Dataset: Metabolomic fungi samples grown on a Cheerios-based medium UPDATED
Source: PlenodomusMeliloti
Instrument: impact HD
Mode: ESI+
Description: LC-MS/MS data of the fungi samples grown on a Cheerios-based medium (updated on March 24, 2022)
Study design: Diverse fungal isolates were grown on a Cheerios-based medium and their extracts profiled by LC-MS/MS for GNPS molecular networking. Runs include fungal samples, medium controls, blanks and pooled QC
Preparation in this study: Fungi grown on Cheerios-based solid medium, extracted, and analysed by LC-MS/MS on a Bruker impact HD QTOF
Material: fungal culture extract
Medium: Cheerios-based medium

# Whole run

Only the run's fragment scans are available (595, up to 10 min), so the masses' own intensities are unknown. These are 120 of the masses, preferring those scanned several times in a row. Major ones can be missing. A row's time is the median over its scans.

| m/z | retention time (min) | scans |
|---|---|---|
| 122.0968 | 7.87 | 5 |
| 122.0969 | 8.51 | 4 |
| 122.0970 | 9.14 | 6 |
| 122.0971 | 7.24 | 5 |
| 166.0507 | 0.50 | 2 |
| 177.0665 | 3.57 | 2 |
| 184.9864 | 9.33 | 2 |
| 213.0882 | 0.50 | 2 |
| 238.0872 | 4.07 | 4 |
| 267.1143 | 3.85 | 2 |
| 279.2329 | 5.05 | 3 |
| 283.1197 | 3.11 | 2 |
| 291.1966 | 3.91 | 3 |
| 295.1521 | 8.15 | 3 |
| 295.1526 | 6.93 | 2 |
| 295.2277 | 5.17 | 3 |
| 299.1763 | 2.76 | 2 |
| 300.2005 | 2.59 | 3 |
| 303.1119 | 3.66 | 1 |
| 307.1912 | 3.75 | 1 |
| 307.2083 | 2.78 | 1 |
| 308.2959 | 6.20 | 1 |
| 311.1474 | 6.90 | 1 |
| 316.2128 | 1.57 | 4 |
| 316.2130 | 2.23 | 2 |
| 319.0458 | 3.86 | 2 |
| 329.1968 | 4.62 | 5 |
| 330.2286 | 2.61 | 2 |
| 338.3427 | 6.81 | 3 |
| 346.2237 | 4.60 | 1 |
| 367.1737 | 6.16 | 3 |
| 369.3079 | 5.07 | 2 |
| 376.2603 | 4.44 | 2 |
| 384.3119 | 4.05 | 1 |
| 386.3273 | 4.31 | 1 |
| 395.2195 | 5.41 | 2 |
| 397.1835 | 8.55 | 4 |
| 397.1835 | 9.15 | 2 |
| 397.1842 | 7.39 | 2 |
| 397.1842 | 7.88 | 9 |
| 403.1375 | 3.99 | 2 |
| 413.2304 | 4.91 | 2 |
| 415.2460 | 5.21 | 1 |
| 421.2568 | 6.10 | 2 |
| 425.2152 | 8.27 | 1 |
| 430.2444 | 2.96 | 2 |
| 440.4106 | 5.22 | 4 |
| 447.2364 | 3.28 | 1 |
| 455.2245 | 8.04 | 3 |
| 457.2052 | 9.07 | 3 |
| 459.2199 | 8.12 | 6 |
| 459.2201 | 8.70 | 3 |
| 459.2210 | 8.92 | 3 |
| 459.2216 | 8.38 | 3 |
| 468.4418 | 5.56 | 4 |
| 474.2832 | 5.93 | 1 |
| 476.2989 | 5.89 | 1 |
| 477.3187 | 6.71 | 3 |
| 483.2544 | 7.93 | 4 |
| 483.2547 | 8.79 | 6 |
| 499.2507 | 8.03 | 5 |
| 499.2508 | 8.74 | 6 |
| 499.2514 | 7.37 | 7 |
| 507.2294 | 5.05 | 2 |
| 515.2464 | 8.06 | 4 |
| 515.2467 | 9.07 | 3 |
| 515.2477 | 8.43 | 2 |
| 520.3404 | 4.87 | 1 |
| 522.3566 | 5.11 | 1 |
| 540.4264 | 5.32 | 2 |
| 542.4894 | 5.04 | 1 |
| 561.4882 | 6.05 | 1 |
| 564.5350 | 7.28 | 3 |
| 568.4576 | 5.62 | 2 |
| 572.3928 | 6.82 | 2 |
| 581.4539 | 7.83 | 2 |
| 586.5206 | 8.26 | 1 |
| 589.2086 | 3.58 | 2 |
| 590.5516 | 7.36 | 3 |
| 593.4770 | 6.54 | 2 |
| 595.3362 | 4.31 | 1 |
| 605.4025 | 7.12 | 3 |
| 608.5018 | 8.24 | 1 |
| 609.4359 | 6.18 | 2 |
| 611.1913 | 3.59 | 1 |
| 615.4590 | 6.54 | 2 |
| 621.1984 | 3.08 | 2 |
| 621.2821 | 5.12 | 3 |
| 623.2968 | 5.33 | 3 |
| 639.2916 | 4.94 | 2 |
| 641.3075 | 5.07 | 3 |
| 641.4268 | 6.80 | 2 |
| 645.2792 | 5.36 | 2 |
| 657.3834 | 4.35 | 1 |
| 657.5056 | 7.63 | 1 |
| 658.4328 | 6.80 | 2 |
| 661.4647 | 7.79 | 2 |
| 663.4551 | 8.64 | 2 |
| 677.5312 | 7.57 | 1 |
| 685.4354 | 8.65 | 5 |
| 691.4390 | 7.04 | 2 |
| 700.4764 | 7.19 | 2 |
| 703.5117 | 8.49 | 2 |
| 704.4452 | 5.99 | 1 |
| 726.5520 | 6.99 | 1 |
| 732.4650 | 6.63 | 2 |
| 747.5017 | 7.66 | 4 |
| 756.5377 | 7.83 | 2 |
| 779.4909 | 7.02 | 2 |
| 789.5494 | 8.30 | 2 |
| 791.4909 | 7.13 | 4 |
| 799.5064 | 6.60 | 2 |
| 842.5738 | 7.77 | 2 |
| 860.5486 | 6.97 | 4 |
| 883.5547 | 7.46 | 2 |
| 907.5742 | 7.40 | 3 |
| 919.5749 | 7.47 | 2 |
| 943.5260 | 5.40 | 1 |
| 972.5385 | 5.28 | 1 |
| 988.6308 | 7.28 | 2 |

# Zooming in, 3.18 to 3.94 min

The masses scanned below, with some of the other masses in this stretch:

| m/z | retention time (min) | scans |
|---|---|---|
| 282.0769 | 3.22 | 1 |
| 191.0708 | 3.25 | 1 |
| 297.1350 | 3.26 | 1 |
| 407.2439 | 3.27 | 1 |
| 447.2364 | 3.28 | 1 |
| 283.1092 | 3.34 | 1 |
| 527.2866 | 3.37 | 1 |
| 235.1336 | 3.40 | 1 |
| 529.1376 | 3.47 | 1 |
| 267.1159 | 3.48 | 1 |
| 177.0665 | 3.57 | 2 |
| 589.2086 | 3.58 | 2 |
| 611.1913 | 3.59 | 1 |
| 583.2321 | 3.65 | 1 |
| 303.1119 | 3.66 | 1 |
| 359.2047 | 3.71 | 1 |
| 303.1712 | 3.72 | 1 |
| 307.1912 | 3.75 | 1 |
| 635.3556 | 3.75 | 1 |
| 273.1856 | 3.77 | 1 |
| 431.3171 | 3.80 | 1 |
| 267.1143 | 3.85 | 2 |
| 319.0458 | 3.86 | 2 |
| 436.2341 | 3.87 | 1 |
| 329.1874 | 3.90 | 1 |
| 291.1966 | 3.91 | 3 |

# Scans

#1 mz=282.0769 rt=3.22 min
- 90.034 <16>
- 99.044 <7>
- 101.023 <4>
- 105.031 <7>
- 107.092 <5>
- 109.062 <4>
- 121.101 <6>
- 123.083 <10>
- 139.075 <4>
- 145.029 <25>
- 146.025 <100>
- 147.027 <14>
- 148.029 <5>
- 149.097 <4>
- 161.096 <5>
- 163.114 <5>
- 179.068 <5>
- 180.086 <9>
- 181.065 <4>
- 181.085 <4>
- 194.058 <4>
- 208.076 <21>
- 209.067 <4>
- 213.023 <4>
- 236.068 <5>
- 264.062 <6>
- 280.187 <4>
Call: Ion C16H12NO4+, likely [M+H]+ of C16H11NO4; structure open. Confidence 0.79.
Assigned peaks: m/z 90.034 C6H4N+; m/z 145.029 C9H5O2+; m/z 208.076 C14H10NO+ (C2H2O3 lost)

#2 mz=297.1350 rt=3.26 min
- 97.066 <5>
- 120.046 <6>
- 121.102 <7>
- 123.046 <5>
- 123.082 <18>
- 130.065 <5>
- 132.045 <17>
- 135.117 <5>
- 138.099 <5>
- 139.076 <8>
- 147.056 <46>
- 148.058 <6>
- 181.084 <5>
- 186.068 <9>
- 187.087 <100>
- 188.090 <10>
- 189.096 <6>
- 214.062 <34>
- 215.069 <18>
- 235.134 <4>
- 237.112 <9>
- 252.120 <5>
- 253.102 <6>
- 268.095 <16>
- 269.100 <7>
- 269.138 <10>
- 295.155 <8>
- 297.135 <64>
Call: Ion formula probably C16H17N4O2+. Confidence 0.70.
Assigned peaks: m/z 97.066 C6H9O+; m/z 120.046 C7H6NO+; m/z 121.102 C9H13+; m/z 123.082 C8H11O+; m/z 130.065 C9H8N+; m/z 132.045 C8H6NO+; m/z 139.076 C8H11O2+; m/z 147.056 C8H7N2O+; m/z 186.068 C10H8N3O+; m/z 187.087 C11H11N2O+; m/z 214.062 C11H8N3O2+ (C5H9N lost); m/z 215.069 C11H9N3O2+•; m/z 297.135 C16H17N4O2+ (precursor)

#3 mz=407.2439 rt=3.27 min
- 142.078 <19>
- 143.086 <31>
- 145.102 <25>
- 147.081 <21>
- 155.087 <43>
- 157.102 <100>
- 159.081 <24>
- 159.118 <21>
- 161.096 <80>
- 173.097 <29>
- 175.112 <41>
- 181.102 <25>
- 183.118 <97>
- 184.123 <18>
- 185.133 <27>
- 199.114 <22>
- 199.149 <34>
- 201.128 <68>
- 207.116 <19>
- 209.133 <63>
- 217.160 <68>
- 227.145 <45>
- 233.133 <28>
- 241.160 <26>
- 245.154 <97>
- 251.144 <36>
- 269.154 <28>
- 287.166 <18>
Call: Ion C23H35O6+, likely [M+H]+ of C23H34O6; structure open. Confidence 0.97.
Assigned peaks: m/z 142.078 C11H10+•; m/z 143.086 C11H11+; m/z 145.102 C11H13+; m/z 147.081 C10H11O+; m/z 155.087 C12H11+; m/z 157.102 C12H13+; m/z 159.081 C11H11O+; m/z 159.118 C12H15+; m/z 161.096 C11H13O+; m/z 173.097 C12H13O+; m/z 175.112 C12H15O+; m/z 181.102 C14H13+; m/z 183.118 C14H15+; m/z 185.133 C14H17+; m/z 199.114 C14H15O+; m/z 199.149 C15H19+; m/z 201.128 C14H17O+; m/z 207.116 C16H15+; m/z 209.133 C16H17+; m/z 217.160 C15H21O+; m/z 227.145 C16H19O+; m/z 241.160 C17H21O+; m/z 245.154 C16H21O2+; m/z 287.166 C18H23O3+
Chance of each structure for C23H34O6 [M+H]+: CCC(C)C(=O)OC1CCC=C2C=C(O)C(C)C(CCC3CC(O)CC(=O)O3)C21 (in silico), p=5%; pravastatin lactone, CCC(C)C(=O)OC1CC(O)C=C2C=CC(C)C(CCC3CC(O)CC(=O)O3)C21, p=5%; none of these, p=90%

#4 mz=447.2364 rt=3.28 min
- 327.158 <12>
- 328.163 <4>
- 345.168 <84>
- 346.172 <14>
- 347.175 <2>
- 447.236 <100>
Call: No confident match or formula.

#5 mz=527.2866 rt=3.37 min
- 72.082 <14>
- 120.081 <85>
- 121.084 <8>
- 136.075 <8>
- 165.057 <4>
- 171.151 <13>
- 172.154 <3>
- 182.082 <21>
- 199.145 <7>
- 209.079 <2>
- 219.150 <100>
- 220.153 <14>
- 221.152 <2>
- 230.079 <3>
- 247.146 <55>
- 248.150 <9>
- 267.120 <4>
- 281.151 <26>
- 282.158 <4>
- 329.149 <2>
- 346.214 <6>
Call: [M+H]+ of C28H38N4O6; a weak lead is Bilaid B, CC(C)C(NC(=O)C(N)Cc1ccccc1)C(=O)NC(C(=O)NC(Cc1ccc(O)cc1)C(=O)O)C(C)C or something close to it. Confidence 0.63. Likely class: Carboxylic acids and derivatives.
Assigned peaks: m/z 72.082 C4H10N+; m/z 120.081 C8H10N+; m/z 171.151 C9H19N2O+; m/z 182.082 C9H12NO3+; m/z 199.145 C10H19N2O2+; m/z 219.150 C13H19N2O+; m/z 247.146 C14H19N2O2+; m/z 281.151 C14H21N2O4+; m/z 346.214 C19H28N3O3+

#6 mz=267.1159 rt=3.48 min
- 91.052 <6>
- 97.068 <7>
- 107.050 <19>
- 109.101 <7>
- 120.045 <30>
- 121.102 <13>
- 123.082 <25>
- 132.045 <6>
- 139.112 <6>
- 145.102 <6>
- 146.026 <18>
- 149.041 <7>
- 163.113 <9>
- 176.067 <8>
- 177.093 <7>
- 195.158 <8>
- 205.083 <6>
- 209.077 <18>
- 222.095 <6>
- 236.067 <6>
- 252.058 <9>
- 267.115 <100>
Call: Neutral losses: CH3NO to 222.095. By mass alone: 163.113 C11H15O+, 145.102 C11H13+, 123.082 C8H11O+, 121.102 C9H13+, 109.101 C8H13+.

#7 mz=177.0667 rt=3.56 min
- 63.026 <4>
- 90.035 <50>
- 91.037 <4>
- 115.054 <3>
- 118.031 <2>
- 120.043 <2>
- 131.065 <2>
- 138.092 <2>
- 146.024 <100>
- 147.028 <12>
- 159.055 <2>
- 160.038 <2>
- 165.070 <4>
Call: Tentatively 3-methyl-1H-quinazoline-2,4-dione, Cn1c(=O)[nH]c2ccccc2c1=O (C9H8N2O2, [M+H]+). Confidence 0.63.
Assigned peaks: m/z 90.035 C6H4N+ (C3H5NO2 lost)
Chance of each structure for C9H8N2O2 [M+H]+: 3-methyl-1H-quinazoline-2,4-dione, Cn1c(=O)[nH]c2ccccc2c1=O, p=63%; none of these, p=37%

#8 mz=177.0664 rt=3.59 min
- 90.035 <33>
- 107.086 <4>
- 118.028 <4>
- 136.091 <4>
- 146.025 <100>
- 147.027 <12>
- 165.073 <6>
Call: Tentatively 3-methyl-1H-quinazoline-2,4-dione, Cn1c(=O)[nH]c2ccccc2c1=O (C9H8N2O2, [M+H]+). Confidence 0.63.
Assigned peaks: m/z 90.035 C6H4N+ (C3H5NO2 lost)
Chance of each structure for C9H8N2O2 [M+H]+: 3-methyl-1H-quinazoline-2,4-dione, Cn1c(=O)[nH]c2ccccc2c1=O, p=63%; none of these, p=37%

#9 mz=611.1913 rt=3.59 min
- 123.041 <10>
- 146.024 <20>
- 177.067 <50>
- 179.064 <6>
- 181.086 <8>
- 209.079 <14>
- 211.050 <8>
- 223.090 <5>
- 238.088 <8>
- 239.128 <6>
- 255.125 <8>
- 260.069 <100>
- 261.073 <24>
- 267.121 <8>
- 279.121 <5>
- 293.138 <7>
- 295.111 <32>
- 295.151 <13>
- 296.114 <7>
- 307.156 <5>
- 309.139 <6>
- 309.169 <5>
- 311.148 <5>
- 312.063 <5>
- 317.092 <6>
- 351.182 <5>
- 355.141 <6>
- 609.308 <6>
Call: Ion formula probably C34H28N4NaO6+. This ion alone may not settle the call. Confidence 0.86.
Assigned peaks: m/z 177.067 C9H9N2O2+; m/z 181.086 C10H13O3+; m/z 238.088 C15H12NO2+

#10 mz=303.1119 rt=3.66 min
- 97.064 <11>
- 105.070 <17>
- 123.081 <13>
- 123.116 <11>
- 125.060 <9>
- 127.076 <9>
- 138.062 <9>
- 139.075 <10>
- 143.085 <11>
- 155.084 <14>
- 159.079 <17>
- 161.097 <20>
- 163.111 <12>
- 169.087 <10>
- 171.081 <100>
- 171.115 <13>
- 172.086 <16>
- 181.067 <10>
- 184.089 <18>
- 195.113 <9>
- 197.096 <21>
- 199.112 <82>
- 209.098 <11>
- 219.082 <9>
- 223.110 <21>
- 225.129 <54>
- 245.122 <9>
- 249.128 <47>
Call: Tentatively cyclopeptine, CN1C(=O)c2ccccc2NC(=O)C1Cc1ccccc1 (C17H16N2O2, [M+Na]+). This ion alone may not settle the call. Confidence 0.69.
Assigned peaks: m/z 97.064 C6H9O+; m/z 105.070 C8H9+; m/z 123.081 C8H11O+; m/z 125.060 C7H9O2+; m/z 127.076 C7H11O2+; m/z 139.075 C8H11O2+; m/z 143.085 C11H11+; m/z 159.079 C9H12NaO+; m/z 161.097 C11H13O+; m/z 171.081 C12H11O+; m/z 184.089 C13H12O+•; m/z 197.096 C14H13O+; m/z 199.112 C14H15O+; m/z 209.098 C15H13O+ (C2H3N2NaO lost); m/z 219.082 C16H11O+ (CH5N2NaO lost)

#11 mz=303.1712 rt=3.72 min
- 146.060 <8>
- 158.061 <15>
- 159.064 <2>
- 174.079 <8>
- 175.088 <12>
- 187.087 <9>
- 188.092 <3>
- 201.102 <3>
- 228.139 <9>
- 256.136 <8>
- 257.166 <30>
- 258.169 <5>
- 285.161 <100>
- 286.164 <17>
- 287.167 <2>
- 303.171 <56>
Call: Ion C17H23N2O3+, likely [M+H]+ of C17H22N2O3; structure open. Confidence 0.81.
Assigned peaks: m/z 146.060 C9H8NO+; m/z 158.061 C10H8NO+; m/z 175.088 C10H11N2O+; m/z 187.087 C11H11N2O+; m/z 228.139 C15H18NO+ (C2H5NO2 lost); m/z 256.136 C16H18NO2+ (CH5NO lost); m/z 257.166 C16H21N2O+ (CH2O2 lost); m/z 285.161 C17H21N2O2+ (H2O lost); m/z 303.171 C17H23N2O3+ (precursor)

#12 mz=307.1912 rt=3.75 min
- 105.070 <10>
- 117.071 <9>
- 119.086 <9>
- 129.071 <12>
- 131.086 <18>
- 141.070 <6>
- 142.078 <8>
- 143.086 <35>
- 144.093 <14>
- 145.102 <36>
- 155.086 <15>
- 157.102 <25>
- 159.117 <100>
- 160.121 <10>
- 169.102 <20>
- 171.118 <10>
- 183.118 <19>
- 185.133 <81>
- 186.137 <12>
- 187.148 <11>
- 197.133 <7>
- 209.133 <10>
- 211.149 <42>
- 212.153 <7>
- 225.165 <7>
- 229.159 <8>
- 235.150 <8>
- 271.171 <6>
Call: Ion C18H27O4+, likely [M+H]+ of C18H26O4; structure open. Confidence 0.82. Likely class: Lactones.
Assigned peaks: m/z 105.070 C8H9+; m/z 117.071 C9H9+; m/z 119.086 C9H11+; m/z 129.071 C10H9+; m/z 131.086 C10H11+; m/z 141.070 C11H9+; m/z 143.086 C11H11+; m/z 144.093 C11H12+•; m/z 145.102 C11H13+; m/z 155.086 C12H11+; m/z 157.102 C12H13+; m/z 159.117 C12H15+; m/z 171.118 C13H15+; m/z 185.133 C14H17+; m/z 187.148 C14H19+; m/z 197.133 C15H17+; m/z 209.133 C16H17+; m/z 211.149 C16H19+; m/z 225.165 C17H21+; m/z 229.159 C16H21O+ (C2H6O3 lost); m/z 235.150 C18H19+; m/z 271.171 C18H23O2+ (2 H2O lost)
Chance of each structure: Compactin diol lactone, CC1C=CC2=CCCC(O)C2C1CCC1CC(O)CC(=O)O1 as [M+H]+, p=42%; CC1C=C2C=CCC(CCC3CC(O)CC(=O)O3)C2C(O)C1 as [M+H]+, p=8%; CC1C=CC2=CCCC(O)C2C1CCC(O)CC(O)CC(=O)O as [M+H-H2O]+, p=5%; none of these, p=45%

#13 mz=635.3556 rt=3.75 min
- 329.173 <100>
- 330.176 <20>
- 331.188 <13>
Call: Comes out with scan 12, and together they fit one molecule, C18H26O4, as [M+H]+ there and [2M+Na]+ here. So this ion is probably C36H52NaO8+.
Assigned peaks: m/z 329.173 C18H26NaO4+; m/z 331.188 C18H28NaO4+

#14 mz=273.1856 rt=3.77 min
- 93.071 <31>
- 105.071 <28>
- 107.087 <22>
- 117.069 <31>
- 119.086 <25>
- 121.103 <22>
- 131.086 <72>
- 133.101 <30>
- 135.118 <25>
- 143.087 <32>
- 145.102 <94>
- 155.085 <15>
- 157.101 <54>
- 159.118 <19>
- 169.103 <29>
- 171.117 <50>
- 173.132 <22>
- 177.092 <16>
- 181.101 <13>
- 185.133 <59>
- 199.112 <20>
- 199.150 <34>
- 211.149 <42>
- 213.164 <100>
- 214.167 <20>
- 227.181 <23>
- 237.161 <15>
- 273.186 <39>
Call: Composition C18H25O2+; not identified further. Confidence 1.00.
Assigned peaks: m/z 93.071 C7H9+; m/z 105.071 C8H9+; m/z 107.087 C8H11+; m/z 117.069 C9H9+; m/z 119.086 C9H11+; m/z 121.103 C9H13+; m/z 131.086 C10H11+; m/z 133.101 C10H13+; m/z 135.118 C10H15+; m/z 143.087 C11H11+; m/z 145.102 C11H13+; m/z 155.085 C12H11+; m/z 157.101 C12H13+; m/z 159.118 C12H15+; m/z 169.103 C13H13+; m/z 171.117 C13H15+; m/z 173.132 C13H17+; m/z 177.092 C11H13O2+ (C7H12 lost); m/z 185.133 C14H17+ (C4H8O2 lost); m/z 199.112 C14H15O+ (C4H10O lost); m/z 199.150 C15H19+ (C3H6O2 lost); m/z 211.149 C16H19+ (C2H6O2 lost); m/z 213.164 C16H21+ (C2H4O2 lost); m/z 227.181 C17H23+ (CH2O2 lost); m/z 273.186 C18H25O2+ (precursor)

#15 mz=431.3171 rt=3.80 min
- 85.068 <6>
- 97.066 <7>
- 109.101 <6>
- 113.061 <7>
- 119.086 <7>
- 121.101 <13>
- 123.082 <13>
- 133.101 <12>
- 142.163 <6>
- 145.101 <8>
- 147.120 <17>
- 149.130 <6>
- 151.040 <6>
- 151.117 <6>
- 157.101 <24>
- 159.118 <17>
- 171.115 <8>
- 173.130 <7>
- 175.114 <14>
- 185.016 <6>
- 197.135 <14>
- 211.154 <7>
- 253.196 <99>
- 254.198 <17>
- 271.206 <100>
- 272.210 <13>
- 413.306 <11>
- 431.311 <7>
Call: Ion C27H43O4+, likely [M+H]+ of C27H42O4; structure open. Confidence 0.95. Likely class: Steroids and steroid derivatives.
Assigned peaks: m/z 97.066 C6H9O+; m/z 109.101 C8H13+; m/z 119.086 C9H11+; m/z 121.101 C9H13+; m/z 133.101 C10H13+; m/z 145.101 C11H13+; m/z 151.040 C8H7O3+; m/z 157.101 C12H13+; m/z 159.118 C12H15+; m/z 253.196 C19H25+; m/z 271.206 C19H27O+; m/z 413.306 C27H41O3+ (H2O lost)

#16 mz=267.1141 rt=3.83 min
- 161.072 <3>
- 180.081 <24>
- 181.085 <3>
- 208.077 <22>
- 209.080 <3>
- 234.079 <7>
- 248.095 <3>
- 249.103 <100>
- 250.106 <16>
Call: Ion C16H15N2O2+, likely [M+H]+ of C16H14N2O2; structure open. Confidence 0.99.
Assigned peaks: m/z 180.081 C13H10N+ (C3H5NO2 lost); m/z 208.077 C14H10NO+ (C2H5NO lost); m/z 249.103 C16H13N2O+ (H2O lost)

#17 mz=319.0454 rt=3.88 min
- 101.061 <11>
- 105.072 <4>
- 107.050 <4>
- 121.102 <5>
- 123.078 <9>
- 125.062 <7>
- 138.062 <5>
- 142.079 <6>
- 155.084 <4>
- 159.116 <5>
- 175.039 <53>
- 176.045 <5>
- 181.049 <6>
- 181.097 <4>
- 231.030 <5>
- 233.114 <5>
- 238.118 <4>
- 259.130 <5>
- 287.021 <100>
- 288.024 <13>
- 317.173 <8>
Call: Neutral losses: CH4O to 287.021. By mass alone: 101.061 C5H9O2+.

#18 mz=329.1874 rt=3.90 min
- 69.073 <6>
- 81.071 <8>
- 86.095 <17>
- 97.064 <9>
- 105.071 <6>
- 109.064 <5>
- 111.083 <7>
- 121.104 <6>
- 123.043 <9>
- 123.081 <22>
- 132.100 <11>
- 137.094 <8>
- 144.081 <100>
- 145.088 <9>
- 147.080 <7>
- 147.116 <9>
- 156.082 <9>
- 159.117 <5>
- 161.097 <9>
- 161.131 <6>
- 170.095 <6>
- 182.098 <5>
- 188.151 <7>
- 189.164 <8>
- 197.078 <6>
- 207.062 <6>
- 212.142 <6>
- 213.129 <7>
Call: Ion formula probably C19H25N2O3+. Confidence 0.54.
Assigned peaks: m/z 81.071 C6H9+; m/z 97.064 C6H9O+; m/z 105.071 C8H9+; m/z 123.081 C8H11O+; m/z 144.081 C10H10N+; m/z 147.080 C10H11O+; m/z 156.082 C11H10N+; m/z 159.117 C12H15+; m/z 161.097 C11H13O+; m/z 182.098 C13H12N+; m/z 189.164 C14H21+; m/z 213.129 C15H17O+

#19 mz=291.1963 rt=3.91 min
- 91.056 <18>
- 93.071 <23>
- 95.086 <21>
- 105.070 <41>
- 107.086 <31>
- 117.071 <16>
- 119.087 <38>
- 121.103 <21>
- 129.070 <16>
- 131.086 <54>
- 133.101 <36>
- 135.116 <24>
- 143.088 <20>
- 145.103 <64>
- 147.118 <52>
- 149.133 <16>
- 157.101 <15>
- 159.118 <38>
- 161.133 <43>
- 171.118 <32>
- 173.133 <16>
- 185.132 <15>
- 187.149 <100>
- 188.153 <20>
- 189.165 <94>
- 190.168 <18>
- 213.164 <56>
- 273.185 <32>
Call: Composition C18H27O3+; not identified further. Confidence 1.00.
Assigned peaks: m/z 91.056 C7H7+; m/z 93.071 C7H9+; m/z 95.086 C7H11+; m/z 105.070 C8H9+; m/z 107.086 C8H11+; m/z 117.071 C9H9+; m/z 119.087 C9H11+; m/z 121.103 C9H13+; m/z 129.070 C10H9+; m/z 131.086 C10H11+; m/z 133.101 C10H13+; m/z 145.103 C11H13+; m/z 147.118 C11H15+; m/z 149.133 C11H17+; m/z 157.101 C12H13+; m/z 159.118 C12H15+; m/z 161.133 C12H17+; m/z 171.118 C13H15+; m/z 173.133 C13H17+; m/z 187.149 C14H19+; m/z 189.165 C14H21+; m/z 213.164 C16H21+ (C2H6O3 lost); m/z 273.185 C18H25O2+ (H2O lost)
Chance of each structure for C18H26O3 [M+H]+: CC1C=CC2CCCCC2C1C=CC1CC(O)CC(=O)O1 (in silico), p=13%; none of these, p=87%

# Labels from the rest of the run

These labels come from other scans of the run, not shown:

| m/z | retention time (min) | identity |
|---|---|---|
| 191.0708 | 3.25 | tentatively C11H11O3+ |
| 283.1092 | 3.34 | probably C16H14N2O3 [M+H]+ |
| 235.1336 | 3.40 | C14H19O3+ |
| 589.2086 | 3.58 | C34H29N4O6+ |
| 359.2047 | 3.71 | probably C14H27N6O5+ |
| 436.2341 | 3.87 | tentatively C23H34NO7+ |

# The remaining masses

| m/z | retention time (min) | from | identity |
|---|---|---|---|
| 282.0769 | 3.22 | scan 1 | probably C16H11NO4 [M+H]+ |
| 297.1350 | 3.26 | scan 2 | tentatively C16H17N4O2+ |
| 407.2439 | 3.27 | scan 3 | probably C23H34O6 [M+H]+ |
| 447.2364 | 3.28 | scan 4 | no label |
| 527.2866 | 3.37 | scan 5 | tentatively Bilaid B or an isomer, C28H38N4O6 [M+H]+ |
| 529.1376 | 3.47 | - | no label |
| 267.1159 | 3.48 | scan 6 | no label |
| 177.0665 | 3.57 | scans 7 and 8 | tentatively 3-methyl-1H-quinazoline-2,4-dione, C9H8N2O2 [M+H]+ |
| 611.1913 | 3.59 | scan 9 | tentatively C34H28N4NaO6+ |
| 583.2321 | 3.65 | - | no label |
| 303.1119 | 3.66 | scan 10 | tentatively cyclopeptine, C17H16N2O2 [M+Na]+ |
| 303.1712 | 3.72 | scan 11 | probably C17H22N2O3 [M+H]+ |
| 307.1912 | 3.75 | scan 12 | probably C18H26O4 [M+H]+ |
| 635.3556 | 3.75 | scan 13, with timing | probably [2M+Na]+ of the molecule that gives 307.1912 (C18H26O4) |
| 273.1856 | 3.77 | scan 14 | C18H25O2+ |
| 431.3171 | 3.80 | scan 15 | probably C27H42O4 [M+H]+ |
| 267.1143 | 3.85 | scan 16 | probably C16H14N2O2 [M+H]+ |
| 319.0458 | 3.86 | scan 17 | no label |
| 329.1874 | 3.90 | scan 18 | tentatively C19H25N2O3+ |
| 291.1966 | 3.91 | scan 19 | C18H27O3+ |

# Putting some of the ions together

- At 3.75 min, 2 masses probably come from one molecule, C18H26O4: 307.1912 [M+H]+ and 635.3556 [2M+Na]+.